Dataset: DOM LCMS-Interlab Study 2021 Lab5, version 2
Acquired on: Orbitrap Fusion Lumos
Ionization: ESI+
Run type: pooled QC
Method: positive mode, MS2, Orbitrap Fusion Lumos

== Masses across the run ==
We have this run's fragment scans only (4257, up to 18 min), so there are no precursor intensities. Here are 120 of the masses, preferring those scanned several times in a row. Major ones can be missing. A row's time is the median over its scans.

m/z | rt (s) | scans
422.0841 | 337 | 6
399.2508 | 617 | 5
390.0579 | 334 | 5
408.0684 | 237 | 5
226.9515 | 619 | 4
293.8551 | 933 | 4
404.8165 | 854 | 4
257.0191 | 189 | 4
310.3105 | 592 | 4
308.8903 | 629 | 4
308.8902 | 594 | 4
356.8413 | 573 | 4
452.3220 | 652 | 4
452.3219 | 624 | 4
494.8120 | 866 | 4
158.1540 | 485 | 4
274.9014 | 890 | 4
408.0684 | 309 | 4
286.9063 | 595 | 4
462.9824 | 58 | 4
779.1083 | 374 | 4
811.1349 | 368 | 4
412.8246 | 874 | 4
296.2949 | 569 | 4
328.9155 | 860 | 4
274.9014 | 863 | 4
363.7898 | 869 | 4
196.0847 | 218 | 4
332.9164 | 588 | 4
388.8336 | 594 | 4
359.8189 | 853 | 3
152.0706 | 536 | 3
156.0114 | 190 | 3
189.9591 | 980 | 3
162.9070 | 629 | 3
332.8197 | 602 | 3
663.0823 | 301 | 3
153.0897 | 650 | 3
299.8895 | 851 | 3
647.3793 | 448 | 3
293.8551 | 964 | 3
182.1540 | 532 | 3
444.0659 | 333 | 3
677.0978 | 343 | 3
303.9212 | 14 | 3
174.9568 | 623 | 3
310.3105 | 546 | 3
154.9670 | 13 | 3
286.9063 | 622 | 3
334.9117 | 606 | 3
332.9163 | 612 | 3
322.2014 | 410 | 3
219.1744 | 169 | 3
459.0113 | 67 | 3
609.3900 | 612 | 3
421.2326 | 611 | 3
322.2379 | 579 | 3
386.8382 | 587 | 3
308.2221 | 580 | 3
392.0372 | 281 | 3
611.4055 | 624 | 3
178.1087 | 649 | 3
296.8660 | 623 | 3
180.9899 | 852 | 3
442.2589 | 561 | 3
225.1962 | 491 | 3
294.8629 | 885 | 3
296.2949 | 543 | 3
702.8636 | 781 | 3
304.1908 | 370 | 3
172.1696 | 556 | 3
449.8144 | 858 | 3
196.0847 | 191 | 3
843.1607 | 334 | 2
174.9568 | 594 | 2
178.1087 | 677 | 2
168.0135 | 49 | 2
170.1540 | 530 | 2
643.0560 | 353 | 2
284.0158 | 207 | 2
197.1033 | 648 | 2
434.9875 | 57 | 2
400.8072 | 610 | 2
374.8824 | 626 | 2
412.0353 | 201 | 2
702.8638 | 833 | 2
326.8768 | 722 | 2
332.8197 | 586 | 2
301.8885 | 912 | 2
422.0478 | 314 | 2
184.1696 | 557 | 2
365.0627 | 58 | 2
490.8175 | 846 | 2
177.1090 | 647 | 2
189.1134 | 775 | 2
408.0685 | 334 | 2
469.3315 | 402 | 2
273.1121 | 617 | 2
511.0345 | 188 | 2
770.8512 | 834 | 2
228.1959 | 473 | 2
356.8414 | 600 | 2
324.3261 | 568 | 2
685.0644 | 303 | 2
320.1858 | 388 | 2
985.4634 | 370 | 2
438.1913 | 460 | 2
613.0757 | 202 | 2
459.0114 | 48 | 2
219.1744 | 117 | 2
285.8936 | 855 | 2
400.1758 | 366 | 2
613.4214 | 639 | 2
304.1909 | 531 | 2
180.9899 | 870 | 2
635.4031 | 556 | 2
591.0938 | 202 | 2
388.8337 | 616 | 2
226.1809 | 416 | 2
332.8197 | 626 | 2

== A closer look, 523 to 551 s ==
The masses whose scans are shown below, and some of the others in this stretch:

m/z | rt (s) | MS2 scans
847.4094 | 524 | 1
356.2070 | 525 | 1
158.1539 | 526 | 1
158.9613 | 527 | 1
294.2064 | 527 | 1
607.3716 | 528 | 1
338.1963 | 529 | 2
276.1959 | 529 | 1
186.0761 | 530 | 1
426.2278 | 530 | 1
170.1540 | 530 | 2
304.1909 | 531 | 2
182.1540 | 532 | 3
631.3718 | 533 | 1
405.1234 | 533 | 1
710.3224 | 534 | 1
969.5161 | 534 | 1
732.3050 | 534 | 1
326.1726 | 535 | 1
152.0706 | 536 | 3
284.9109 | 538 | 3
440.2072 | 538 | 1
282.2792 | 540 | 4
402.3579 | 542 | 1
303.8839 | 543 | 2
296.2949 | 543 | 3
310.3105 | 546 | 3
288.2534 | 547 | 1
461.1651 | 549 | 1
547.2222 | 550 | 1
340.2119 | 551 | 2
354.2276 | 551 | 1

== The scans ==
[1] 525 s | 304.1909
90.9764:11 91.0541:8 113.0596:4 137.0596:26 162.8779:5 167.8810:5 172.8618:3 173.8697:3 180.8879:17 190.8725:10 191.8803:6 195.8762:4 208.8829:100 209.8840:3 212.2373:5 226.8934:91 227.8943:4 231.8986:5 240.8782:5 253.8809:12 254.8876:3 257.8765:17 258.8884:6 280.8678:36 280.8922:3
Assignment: No confident match or formula.

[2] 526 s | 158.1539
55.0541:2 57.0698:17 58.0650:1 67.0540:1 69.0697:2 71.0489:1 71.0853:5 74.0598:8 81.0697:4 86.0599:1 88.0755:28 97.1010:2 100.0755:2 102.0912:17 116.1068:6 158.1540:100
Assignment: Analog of Perlargonic acid (CCCCCCCCC(=O)O); mass difference -0.9840, +HN -O. (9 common, 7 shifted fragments) That gives C9H19NO ([M+H]+). Reads as O replaced by NH (such as acid to amide). The scaffold is a hypothesis.
Peak formulas, by exact mass: 57.0698: C4H9+; 58.0650: C3H8N+; 67.0540: C5H7+; 69.0697: C5H9+; 71.0489: C4H7O+; 71.0853: C5H11+; 74.0598: C3H8NO+; 81.0697: C6H9+; 86.0599: C4H8NO+; 88.0755: C4H10NO+; 97.1010: C7H13+; 100.0755: C5H10NO+; 102.0912: C5H12NO+; 116.1068: C6H14NO+; 158.1540: precursor

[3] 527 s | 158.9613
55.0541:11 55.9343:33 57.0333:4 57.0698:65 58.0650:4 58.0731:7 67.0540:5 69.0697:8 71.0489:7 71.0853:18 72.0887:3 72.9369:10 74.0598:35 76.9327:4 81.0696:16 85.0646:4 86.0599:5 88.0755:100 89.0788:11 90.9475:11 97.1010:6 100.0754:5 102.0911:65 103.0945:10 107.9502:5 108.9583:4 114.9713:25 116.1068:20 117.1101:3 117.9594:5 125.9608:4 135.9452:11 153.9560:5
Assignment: Reads as salt cluster ion. This scan alone may not settle the call.

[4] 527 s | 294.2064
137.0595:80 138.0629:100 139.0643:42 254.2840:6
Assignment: Composition C17H28NO3+; not identified further. Some main peaks are unassigned, so the spectrum may be mixed.

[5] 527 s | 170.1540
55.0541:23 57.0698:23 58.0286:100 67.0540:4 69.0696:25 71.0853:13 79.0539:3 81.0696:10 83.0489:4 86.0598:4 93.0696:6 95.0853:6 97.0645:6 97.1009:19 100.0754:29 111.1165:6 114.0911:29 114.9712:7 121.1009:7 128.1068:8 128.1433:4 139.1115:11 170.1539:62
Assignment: Composition C10H20NO+; not identified further.
Peak formulas, by exact mass: 55.0541: C4H7+; 57.0698: C4H9+; 58.0286: C2H4NO+; 69.0696: C5H9+; 71.0853: C5H11+; 81.0696: C6H9+; 83.0489: C5H7O+; 93.0696: C7H9+; 95.0853: C7H11+; 97.0645: C6H9O+; 97.1009: C7H13+; 100.0754: C5H10NO+; 111.1165: C8H15+; 114.0911: C6H12NO+; 121.1009: C9H13+; 128.1068: C7H14NO+; 128.1433: C8H18N+; 139.1115: C9H15O+; 170.1539: precursor

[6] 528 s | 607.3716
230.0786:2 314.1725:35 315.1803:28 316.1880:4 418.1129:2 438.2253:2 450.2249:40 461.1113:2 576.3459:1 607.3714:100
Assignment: Tentative formulas, best first: C34H52N2NaO6+, score 0.12.

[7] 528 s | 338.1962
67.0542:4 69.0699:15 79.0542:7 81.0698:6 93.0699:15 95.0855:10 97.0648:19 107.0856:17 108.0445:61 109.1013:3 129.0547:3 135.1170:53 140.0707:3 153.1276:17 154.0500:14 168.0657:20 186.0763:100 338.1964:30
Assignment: Likely formula C18H27NO5 ([M+H]+, ion C18H28NO5+).
Peak formulas, by exact mass: 69.0699: C5H9+; 79.0542: C6H7+; 81.0698: C6H9+; 93.0699: C7H9+; 95.0855: C7H11+; 97.0648: C6H9O+; 107.0856: C8H11+; 108.0445: C6H6NO+; 135.1170: C10H15+; 153.1276: C10H17O+; 154.0500: C7H8NO3+; 168.0657: C8H10NO3+; 186.0763: C8H12NO4+; 338.1964: precursor

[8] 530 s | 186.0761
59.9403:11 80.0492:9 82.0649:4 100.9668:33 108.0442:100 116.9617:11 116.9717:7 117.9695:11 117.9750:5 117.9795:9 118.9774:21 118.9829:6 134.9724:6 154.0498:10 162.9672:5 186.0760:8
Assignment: Likely formula C8H11NO4 ([M+H]+, ion C8H12NO4+).
Peak formulas, by exact mass: 80.0492: C5H6N+; 82.0649: C5H8N+; 108.0442: C6H6NO+; 154.0498: C7H8NO3+; 186.0760: precursor

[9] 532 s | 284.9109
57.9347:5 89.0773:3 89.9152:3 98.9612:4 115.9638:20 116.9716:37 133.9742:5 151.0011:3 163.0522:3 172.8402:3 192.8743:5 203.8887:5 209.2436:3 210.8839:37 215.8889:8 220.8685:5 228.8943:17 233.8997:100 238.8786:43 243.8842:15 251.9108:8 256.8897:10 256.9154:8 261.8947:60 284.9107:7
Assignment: Reads as inorganic or metal-containing ion.

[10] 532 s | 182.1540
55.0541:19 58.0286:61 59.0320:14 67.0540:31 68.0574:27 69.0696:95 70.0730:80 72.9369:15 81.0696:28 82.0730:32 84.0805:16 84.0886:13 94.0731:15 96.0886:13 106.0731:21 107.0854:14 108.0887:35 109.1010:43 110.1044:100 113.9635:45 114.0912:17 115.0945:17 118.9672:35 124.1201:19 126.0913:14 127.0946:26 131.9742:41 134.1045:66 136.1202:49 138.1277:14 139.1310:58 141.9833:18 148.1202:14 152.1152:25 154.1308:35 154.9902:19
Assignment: Likely formula C11H19NO ([M+H]+, ion C11H20NO+). Some main peaks are unassigned, so the spectrum may be mixed.

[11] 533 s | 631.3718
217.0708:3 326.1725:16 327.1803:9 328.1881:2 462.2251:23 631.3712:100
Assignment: Tentative formulas, best first: C36H52N2NaO6+, score 0.15.

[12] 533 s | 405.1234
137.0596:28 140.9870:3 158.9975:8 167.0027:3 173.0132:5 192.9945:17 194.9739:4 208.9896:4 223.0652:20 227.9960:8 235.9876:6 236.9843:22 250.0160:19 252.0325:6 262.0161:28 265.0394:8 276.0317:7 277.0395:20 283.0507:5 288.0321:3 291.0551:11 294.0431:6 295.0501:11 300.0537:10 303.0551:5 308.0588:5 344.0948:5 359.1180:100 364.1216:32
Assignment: Precursor loses CH2O2 to 359.1180.

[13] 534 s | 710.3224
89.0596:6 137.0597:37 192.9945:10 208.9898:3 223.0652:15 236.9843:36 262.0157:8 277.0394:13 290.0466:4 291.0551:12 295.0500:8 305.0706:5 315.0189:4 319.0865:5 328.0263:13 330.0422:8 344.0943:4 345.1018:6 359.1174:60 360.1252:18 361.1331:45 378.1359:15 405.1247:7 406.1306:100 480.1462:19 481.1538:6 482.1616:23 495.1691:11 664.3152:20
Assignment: Precursor loses CH2O2 to 664.3152.

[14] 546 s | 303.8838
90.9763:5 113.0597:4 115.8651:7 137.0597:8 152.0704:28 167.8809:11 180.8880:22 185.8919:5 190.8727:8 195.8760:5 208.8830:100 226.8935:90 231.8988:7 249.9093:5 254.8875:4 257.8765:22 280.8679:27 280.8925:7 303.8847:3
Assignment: Reads as inorganic or metal-containing ion.

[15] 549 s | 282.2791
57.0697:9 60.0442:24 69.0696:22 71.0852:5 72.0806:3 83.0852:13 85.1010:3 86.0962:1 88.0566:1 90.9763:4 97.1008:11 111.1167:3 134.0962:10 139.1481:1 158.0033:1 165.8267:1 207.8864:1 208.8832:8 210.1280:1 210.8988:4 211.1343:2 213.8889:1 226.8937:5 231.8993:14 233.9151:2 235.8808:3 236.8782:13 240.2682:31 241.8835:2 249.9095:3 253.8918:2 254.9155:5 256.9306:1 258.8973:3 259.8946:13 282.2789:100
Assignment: Composition C18H36NO+; not identified further.
Candidates, with the chance of each: 9% CCCCCCC=CCCCCCCCCNC(C)=O as [M+H]+ (in silico); 3% N-[(2S,3R)-3-hydroxyhexadecan-2-yl]acetamide, CCCCCCCCCCCCCC(O)C(C)NC(C)=O as [M+H-H2O]+; 88% other
Peak formulas, by exact mass: 57.0697: C4H9+; 60.0442: C2H6NO+; 69.0696: C5H9+; 71.0852: C5H11+; 72.0806: C4H10N+; 83.0852: C6H11+; 85.1010: C6H13+; 97.1008: C7H13+; 111.1167: C8H15+; 240.2682: C16H34N+; 282.2789: precursor

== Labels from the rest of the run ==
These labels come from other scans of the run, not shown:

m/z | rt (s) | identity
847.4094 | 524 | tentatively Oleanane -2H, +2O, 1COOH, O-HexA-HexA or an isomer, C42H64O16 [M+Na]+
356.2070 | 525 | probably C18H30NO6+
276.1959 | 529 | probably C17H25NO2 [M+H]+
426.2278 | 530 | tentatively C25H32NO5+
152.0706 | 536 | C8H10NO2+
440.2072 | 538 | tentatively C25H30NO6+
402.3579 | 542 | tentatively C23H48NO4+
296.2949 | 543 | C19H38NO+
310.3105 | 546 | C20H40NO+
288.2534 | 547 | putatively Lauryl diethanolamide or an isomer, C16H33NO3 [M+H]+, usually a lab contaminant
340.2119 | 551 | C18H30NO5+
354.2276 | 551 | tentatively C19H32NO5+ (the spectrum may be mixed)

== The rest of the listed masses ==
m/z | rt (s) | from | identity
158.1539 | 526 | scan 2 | probably C9H19NO [M+H]+
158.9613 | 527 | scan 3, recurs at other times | probably a salt cluster ion (perhaps background, or a peak's tail)
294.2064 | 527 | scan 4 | probably C17H28NO3+ (the spectrum may be mixed)
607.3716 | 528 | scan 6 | not assigned
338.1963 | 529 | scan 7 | probably C18H27NO5 [M+H]+
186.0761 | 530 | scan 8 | probably C8H11NO4 [M+H]+
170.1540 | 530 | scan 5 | C10H20NO+
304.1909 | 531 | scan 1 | not assigned
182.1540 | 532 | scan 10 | probably C11H19NO [M+H]+ (the spectrum may be mixed)
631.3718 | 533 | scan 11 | not assigned
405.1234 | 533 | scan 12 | not assigned
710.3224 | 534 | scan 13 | not assigned
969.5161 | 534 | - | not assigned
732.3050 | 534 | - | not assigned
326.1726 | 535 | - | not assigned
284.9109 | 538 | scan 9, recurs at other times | probably an inorganic or metal-containing ion (perhaps background, or a peak's tail)
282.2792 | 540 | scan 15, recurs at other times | C18H36NO+ (perhaps background, or a peak's tail)
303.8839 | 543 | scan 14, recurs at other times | probably an inorganic or metal-containing ion (perhaps background, or a peak's tail)
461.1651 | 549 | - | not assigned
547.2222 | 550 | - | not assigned